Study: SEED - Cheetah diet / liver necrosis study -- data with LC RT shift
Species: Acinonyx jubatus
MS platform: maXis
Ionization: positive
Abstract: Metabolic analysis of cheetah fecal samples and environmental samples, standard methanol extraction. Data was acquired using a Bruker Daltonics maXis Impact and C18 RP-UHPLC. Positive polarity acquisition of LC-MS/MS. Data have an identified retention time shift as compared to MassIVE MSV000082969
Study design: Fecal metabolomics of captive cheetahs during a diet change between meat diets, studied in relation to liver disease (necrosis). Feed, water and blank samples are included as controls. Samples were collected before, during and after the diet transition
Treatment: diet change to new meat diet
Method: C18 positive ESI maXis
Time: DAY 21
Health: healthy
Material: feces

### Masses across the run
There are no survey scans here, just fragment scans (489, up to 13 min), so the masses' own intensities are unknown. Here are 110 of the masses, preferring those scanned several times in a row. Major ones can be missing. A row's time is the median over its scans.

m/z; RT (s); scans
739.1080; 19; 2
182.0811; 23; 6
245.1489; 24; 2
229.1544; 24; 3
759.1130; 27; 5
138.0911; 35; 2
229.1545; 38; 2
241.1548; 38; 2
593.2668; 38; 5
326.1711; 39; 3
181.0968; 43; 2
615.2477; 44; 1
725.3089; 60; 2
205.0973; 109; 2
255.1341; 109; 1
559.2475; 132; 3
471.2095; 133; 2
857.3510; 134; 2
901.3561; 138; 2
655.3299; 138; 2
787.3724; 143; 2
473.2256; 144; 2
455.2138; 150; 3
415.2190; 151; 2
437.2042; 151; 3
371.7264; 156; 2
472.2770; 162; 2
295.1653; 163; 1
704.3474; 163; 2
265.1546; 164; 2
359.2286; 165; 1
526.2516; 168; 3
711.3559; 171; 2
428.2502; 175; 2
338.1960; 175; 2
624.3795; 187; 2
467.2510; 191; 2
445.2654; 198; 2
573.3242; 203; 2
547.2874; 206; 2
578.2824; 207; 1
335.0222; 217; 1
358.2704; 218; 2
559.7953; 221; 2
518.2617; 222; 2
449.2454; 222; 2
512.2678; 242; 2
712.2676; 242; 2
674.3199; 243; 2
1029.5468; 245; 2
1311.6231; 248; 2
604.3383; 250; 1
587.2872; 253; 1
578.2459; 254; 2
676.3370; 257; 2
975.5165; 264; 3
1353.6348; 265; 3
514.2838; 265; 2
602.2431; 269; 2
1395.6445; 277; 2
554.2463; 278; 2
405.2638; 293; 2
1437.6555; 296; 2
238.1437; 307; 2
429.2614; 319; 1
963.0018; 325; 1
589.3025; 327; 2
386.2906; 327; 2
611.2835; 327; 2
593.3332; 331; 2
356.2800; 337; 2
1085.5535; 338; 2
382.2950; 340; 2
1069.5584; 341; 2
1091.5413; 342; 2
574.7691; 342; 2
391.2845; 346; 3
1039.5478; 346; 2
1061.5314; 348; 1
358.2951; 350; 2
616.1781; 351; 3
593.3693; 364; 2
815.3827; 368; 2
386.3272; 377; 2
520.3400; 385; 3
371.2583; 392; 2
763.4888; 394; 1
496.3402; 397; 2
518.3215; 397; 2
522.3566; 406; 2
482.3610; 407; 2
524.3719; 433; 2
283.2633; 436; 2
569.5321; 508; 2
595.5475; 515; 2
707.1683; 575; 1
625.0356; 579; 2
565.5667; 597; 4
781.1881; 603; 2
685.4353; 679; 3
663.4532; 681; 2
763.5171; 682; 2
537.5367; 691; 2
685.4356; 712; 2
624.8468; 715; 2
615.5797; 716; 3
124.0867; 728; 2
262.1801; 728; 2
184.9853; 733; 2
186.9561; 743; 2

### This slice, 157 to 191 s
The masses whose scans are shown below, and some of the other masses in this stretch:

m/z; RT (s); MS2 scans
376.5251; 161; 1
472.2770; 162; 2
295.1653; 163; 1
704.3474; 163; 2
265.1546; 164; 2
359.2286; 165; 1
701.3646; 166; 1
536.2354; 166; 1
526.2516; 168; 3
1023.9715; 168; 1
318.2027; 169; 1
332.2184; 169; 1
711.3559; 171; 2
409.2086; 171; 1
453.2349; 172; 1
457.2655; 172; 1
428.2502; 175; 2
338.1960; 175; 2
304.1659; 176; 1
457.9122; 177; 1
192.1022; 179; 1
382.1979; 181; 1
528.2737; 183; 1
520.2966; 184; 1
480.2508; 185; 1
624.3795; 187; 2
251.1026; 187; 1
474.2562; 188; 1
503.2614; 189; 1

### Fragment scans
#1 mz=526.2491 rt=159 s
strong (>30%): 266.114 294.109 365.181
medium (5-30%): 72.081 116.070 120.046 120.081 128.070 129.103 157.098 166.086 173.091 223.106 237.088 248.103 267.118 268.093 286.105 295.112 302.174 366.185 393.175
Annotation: Small ions: 129.103 C6H13N2O+, 128.070 C6H10NO2+, 120.081 C8H10N+, 72.081 C4H10N+.

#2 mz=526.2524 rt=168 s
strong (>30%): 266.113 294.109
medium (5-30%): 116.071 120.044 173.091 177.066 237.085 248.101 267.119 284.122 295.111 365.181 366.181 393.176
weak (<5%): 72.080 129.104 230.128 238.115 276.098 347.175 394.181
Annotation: Small ions: 120.044 C7H6NO+, 116.071 C5H10NO2+.

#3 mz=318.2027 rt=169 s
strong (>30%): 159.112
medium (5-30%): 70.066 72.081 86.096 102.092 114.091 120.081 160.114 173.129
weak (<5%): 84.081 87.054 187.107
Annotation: Ion C14H28N3O5+, likely [M+H]+ of C14H27N3O5; structure open. Likely class: Carboxylic acids and derivatives.
Peak formulas, by exact mass:
- 70.066 C4H8N+
- 72.081 C4H10N+
- 86.096 C5H12N+
- 87.054 C3H7N2O+
- 102.092 C5H12NO+
- 114.091 C6H12NO+
- 120.081 C8H10N+
- 159.112 C7H15N2O2+
Ranked candidates for C14H27N3O5 [M+H]+:
- Ser-Val-Leu, CC(C)CC(NC(=O)C(NC(=O)C(N)CO)C(C)C)C(=O)O, p=14%
- Ser-Val-Ile, CCC(C)C(NC(=O)C(NC(=O)C(N)CO)C(C)C)C(=O)O, p=7%
- other, p=79%

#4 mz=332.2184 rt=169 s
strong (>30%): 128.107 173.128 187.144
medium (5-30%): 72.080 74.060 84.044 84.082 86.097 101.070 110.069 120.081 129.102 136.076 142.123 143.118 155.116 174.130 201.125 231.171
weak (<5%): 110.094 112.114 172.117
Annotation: Ion C15H30N3O5+, likely [M+H]+ of C15H29N3O5; structure open. Likely class: Carboxylic acids and derivatives.
Peak formulas, by exact mass:
- 72.080 C4H10N+
- 74.060 C3H8NO+
- 84.044 C4H6NO+
- 86.097 C5H12N+
- 101.070 C4H9N2O+
- 120.081 C8H10N+
- 128.107 C7H14NO+
- 129.102 C6H13N2O+
- 136.076 C8H10NO+
- 142.123 C8H16NO+
- 143.118 C7H15N2O+
- 173.128 C8H17N2O2+
- 187.144 C9H19N2O2+
Ranked candidates for C15H29N3O5 [M+H]+:
- Thr-Val-Ile, CCC(C)C(NC(=O)C(NC(=O)C(N)C(C)O)C(C)C)C(=O)O, p=19%
- Thr-Val-Leu, CC(C)CC(NC(=O)C(NC(=O)C(N)C(C)O)C(C)C)C(=O)O, p=17%
- other, p=64%

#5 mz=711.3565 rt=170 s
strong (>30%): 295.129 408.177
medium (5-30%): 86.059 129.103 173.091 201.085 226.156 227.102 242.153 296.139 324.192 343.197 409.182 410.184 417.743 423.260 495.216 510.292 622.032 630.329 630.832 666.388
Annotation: Small ions: 173.091 C7H13N2O3+, 129.103 C6H13N2O+, 86.059 C4H8NO+.

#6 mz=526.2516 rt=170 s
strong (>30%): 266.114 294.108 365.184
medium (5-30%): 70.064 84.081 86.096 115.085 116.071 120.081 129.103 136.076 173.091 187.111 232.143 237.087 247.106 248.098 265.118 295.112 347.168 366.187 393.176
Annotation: Small ions: 136.076 C8H10NO+, 129.103 C6H13N2O+, 120.081 C8H10N+, 86.096 C5H12N+.

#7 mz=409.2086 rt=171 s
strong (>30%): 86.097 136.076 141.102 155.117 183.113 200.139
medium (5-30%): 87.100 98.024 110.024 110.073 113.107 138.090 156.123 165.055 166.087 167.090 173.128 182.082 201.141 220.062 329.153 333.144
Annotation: [M+H]+ of C19H28N4O6; a weak lead is Asn-Leu-Tyr, CC(C)CC(NC(=O)C(N)CC(N)=O)C(=O)NC(Cc1ccc(O)cc1)C(=O)O or something close to it. Likely class: Polypeptides.
Peak formulas, by exact mass:
- 86.097 C5H12N+
- 98.024 C4H4NO2+
- 110.024 C5H4NO2+
- 113.107 C6H13N2+
- 136.076 C8H10NO+
- 138.090 C8H12NO+
- 141.102 C7H13N2O+
- 155.117 C8H15N2O+
- 165.055 C9H9O3+
- 166.087 C9H12NO2+
- 173.128 C8H17N2O2+
- 182.082 C9H12NO3+
- 183.113 C9H15N2O2+
- 200.139 C9H18N3O2+
- 333.144 C17H21N2O5+ (C2H8N2O lost)
Ranked candidates for C19H28N4O6 [M+H]+:
- Asn-Leu-Tyr, CC(C)CC(NC(=O)C(N)CC(N)=O)C(=O)NC(Cc1ccc(O)cc1)C(=O)O, p=42%
- Asn-Ile-Tyr, CCC(C)C(NC(=O)C(N)CC(N)=O)C(=O)NC(Cc1ccc(O)cc1)C(=O)O, p=10%
- other, p=48%

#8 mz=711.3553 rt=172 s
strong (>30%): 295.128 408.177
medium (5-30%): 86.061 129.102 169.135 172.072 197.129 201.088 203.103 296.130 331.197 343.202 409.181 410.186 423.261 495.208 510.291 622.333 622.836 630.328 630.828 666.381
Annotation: Small ions: 129.102 C6H13N2O+.

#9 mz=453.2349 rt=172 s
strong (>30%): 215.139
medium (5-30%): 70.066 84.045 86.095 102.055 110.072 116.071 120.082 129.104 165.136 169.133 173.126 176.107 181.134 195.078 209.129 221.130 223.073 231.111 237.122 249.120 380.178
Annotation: Small ions: 102.055 C4H8NO2+, 84.045 C4H6NO+, 70.066 C4H8N+.

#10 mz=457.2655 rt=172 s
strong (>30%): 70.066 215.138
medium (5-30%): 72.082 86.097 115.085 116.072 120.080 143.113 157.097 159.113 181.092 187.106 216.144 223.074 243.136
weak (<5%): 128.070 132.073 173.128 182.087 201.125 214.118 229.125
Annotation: Ion C21H37N4O7+, likely [M+H]+ of C21H36N4O7; structure open.
Peak formulas, by exact mass:
- 70.066 C4H8N+
- 86.097 C5H12N+
- 120.080 C8H10N+
- 128.070 C6H10NO2+
- 157.097 C7H13N2O2+
- 159.113 C7H15N2O2+
- 173.128 C8H17N2O2+
- 181.092 C4H13N4O4+
- 214.118 C9H16N3O3+
- 215.138 C10H19N2O3+

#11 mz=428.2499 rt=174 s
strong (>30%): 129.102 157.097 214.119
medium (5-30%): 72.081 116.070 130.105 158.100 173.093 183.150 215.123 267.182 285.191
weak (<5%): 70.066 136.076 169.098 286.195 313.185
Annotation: [M+H]+ of C19H33N5O6; a weak lead is CC(C)C(NC(=O)CN)C(=O)NCC(=O)NC(C(=O)N1CCCC1C(=O)O)C(C)C or something close to it. Likely class: Polypeptides.
Peak formulas, by exact mass:
- 72.081 C4H10N+
- 116.070 C5H10NO2+
- 129.102 C6H13N2O+
- 157.097 C7H13N2O2+
- 173.093 C7H13N2O3+
- 183.150 C10H19N2O+
- 214.119 C9H16N3O3+
- 285.191 C13H25N4O3+

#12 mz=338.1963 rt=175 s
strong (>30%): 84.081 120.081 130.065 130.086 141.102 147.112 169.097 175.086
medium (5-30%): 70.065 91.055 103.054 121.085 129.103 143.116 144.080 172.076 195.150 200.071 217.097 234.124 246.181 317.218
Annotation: Small ions: 147.112 C6H15N2O2+, 144.080 C10H10N+, 141.102 C7H13N2O+, 130.086 C6H12NO2+, 130.065 C9H8N+, 129.103 C6H13N2O+, 120.081 C8H10N+, 103.054 C8H7+, 84.081 C5H10N+, 70.065 C4H8N+. Commonly read as 130.065 (indole methylene), 120.081 (phenylalanine immonium), 84.081 (lysine or pipecolate immonium), though other structures fit.

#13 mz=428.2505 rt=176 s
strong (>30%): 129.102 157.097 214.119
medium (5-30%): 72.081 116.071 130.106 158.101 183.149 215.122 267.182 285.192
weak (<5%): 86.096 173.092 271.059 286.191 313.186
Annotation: [M+H]+ of C19H33N5O6; a weak lead is CC(C)C(NC(=O)CN)C(=O)NCC(=O)NC(C(=O)N1CCCC1C(=O)O)C(C)C or something close to it. Likely class: Polypeptides.
Peak formulas, by exact mass:
- 72.081 C4H10N+
- 86.096 C5H12N+
- 116.071 C5H10NO2+
- 129.102 C6H13N2O+
- 157.097 C7H13N2O2+
- 183.149 C10H19N2O+
- 214.119 C9H16N3O3+
- 267.182 C13H23N4O2+
- 285.192 C13H25N4O3+
- 313.186 C14H25N4O4+

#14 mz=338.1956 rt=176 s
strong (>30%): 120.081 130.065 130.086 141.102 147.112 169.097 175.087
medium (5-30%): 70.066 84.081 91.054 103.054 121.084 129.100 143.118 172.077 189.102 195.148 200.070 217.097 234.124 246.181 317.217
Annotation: Small ions: 147.112 C6H15N2O2+, 143.118 C7H15N2O+, 141.102 C7H13N2O+, 130.086 C6H12NO2+, 130.065 C9H8N+, 120.081 C8H10N+, 103.054 C8H7+, 91.054 C7H7+, 84.081 C5H10N+, 70.066 C4H8N+. Commonly read as 130.065 (indole methylene), 120.081 (phenylalanine immonium), 91.054 (benzyl or tropylium), though other structures fit.

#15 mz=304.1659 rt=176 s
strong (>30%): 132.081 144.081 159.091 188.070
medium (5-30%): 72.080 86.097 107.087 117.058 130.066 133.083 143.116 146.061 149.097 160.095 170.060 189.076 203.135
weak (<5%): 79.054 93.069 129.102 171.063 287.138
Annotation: [M+H]+ of C16H21N3O3; probably tryptophylvaline, CC(C)C(NC(=O)C(N)Cc1c[nH]c2ccccc12)C(=O)O or a near isomer. Likely class: Carboxylic acids and derivatives.
Peak formulas, by exact mass:
- 86.097 C5H12N+
- 130.066 C9H8N+
- 132.081 C9H10N+
- 144.081 C10H10N+
- 146.061 C9H8NO+
- 159.091 C10H11N2+
- 170.060 C11H8NO+
- 188.070 C11H10NO2+
- 287.138 C16H19N2O3+ (NH3 lost)

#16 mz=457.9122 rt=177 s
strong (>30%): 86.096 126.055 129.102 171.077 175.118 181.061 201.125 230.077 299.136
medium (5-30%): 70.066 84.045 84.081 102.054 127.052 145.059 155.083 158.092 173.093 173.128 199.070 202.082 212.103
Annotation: Small ions: 171.077 C7H11N2O3+, 158.092 C6H12N3O2+, 129.102 C6H13N2O+, 126.055 C6H8NO2+, 86.096 C5H12N+, 84.081 C5H10N+. Commonly read as 86.096 (leucine or isoleucine immonium), 84.081 (lysine or pipecolate immonium), though other structures fit.

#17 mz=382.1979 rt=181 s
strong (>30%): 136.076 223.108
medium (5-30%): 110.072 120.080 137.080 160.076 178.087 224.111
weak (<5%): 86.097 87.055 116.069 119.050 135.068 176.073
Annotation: [M+H]+ of C18H27N3O6; a weak lead is Ser-Tyr-Ile, CCC(C)C(NC(=O)C(Cc1ccc(O)cc1)NC(=O)C(N)CO)C(=O)O or something close to it.
Peak formulas, by exact mass:
- 87.055 C3H7N2O+
- 110.072 C5H8N3+
- 136.076 C8H10NO+
- 160.076 C10H10NO+
- 178.087 C10H12NO2+
- 223.108 C11H15N2O3+
Ranked candidates for C18H27N3O6 [M+H]+:
- Ser-Tyr-Ile, CCC(C)C(NC(=O)C(Cc1ccc(O)cc1)NC(=O)C(N)CO)C(=O)O, p=17%
- Ser-Tyr-Leu, CC(C)CC(NC(=O)C(Cc1ccc(O)cc1)NC(=O)C(N)CO)C(=O)O, p=13%
- other, p=70%

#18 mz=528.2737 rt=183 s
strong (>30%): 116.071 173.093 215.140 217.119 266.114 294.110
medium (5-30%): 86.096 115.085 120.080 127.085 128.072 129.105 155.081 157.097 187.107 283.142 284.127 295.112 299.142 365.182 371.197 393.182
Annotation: Small ions: 157.097 C7H13N2O2+, 155.081 C7H11N2O2+, 120.080 C8H10N+, 116.071 C5H10NO2+, 86.096 C5H12N+. Commonly read as 120.080 (phenylalanine immonium), though other structures fit.

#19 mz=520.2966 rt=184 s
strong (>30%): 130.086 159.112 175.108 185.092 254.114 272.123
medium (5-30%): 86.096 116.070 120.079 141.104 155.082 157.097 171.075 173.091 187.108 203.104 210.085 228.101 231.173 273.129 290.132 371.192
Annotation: Ion C22H42N5O9+, likely [M+H]+ of C22H41N5O9; structure open. Likely class: Carboxylic acids and derivatives.
Peak formulas, by exact mass:
- 86.096 C5H12N+
- 116.070 C5H10NO2+
- 130.086 C6H12NO2+
- 155.082 C7H11N2O2+
- 157.097 C7H13N2O2+
- 159.112 C7H15N2O2+
- 173.091 C7H13N2O3+
- 175.108 C7H15N2O3+
- 185.092 C8H13N2O3+
- 187.108 C8H15N2O3+
- 228.101 C14H14NO2+
- 254.114 C11H16N3O4+
- 272.123 C11H18N3O5+
- 371.192 C16H27N4O6+

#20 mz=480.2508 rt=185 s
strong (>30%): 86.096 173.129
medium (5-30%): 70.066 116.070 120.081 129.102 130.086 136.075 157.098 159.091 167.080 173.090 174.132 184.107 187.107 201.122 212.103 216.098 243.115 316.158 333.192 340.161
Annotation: Small ions: 159.091 C10H11N2+, 136.075 C8H10NO+, 130.086 C6H12NO2+, 129.102 C6H13N2O+, 120.081 C8H10N+, 86.096 C5H12N+. Commonly read as 136.075 (tyrosine immonium), 86.096 (leucine or isoleucine immonium), though other structures fit.

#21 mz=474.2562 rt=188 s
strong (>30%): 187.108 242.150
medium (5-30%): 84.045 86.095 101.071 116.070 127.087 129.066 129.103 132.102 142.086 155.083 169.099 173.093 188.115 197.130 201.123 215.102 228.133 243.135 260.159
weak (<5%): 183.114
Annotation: The ion is C20H36N5O8+.
Peak formulas, by exact mass:
- 84.045 C4H6NO+
- 101.071 C4H9N2O+
- 116.070 C5H10NO2+
- 127.087 C6H11N2O+
- 129.066 C5H9N2O2+
- 129.103 C6H13N2O+
- 132.102 C6H14NO2+
- 142.086 C7H12NO2+
- 173.093 C7H13N2O3+
- 183.114 C9H15N2O2+
- 187.108 C8H15N2O3+
- 201.123 C9H17N2O3+
- 215.102 C9H15N2O4+
- 228.133 C10H18N3O3+
- 242.150 C11H20N3O3+
- 243.135 C11H19N2O4+
- 260.159 C11H22N3O4+

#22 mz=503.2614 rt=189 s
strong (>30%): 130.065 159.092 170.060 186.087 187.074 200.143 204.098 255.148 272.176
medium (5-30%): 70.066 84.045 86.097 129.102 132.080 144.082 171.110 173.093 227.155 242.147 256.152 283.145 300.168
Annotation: Ion C24H35N6O6+, likely [M+H]+ of C24H34N6O6; structure open. Likely class: Polypeptides.
Peak formulas, by exact mass:
- 70.066 C4H8N+
- 84.045 C4H6NO+
- 86.097 C5H12N+
- 129.102 C6H13N2O+
- 130.065 C9H8N+
- 132.080 C9H10N+
- 159.092 C10H11N2+
- 170.060 C11H8NO+
- 186.087 C7H12N3O3+
- 187.074 C10H9N3O+•
- 200.143 C14H18N+
- 204.098 C7H14N3O4+
- 227.155 C15H19N2+
- 242.147 C9H18N6O2+•
- 255.148 C16H19N2O+
- 272.176 C16H22N3O+
- 300.168 C14H24N2O5+•
Ranked candidates for C24H34N6O6 [M+H]+:
- CC(C)CC(NC(=O)C(N)Cc1c[nH]c2ccccc12)C(=O)NC(CCC(N)=O)C(=O)NCC(=O)O (in silico), p=14%
- CCC(C)C(NC(=O)C(N)Cc1c[nH]c2ccccc12)C(=O)NC(CCC(N)=O)C(=O)NCC(=O)O (in silico), p=5%
- other, p=81%

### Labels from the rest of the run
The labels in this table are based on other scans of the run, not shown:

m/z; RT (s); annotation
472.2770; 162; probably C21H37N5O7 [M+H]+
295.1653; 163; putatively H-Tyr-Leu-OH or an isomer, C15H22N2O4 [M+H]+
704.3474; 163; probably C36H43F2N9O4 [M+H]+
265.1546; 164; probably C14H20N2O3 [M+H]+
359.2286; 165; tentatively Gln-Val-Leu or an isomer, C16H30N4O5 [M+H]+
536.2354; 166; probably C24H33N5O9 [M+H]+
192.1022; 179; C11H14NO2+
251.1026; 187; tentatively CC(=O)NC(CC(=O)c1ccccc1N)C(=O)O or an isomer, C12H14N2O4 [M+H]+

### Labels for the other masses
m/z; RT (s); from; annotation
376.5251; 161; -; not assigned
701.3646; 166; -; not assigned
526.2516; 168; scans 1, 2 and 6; not assigned
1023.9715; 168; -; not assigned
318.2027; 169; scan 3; probably C14H27N3O5 [M+H]+
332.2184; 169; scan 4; probably C15H29N3O5 [M+H]+
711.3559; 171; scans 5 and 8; not assigned
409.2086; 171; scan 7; tentatively Asn-Leu-Tyr or an isomer, C19H28N4O6 [M+H]+
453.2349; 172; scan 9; not assigned
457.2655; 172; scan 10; probably C21H36N4O7 [M+H]+
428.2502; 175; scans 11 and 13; tentatively CC(C)C(NC(=O)CN)C(=O)NCC(=O)NC(C(=O)N1CCCC1C(=O)O)C(C)C or an isomer, C19H33N5O6 [M+H]+
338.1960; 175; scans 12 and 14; not assigned
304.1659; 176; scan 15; likely tryptophylvaline or an isomer, C16H21N3O3 [M+H]+
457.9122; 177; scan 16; not assigned
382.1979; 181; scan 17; tentatively Ser-Tyr-Ile or an isomer, C18H27N3O6 [M+H]+
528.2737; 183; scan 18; not assigned
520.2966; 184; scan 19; probably C22H41N5O9 [M+H]+
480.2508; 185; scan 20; not assigned
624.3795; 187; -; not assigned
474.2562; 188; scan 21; C20H36N5O8+
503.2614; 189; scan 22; probably C24H34N6O6 [M+H]+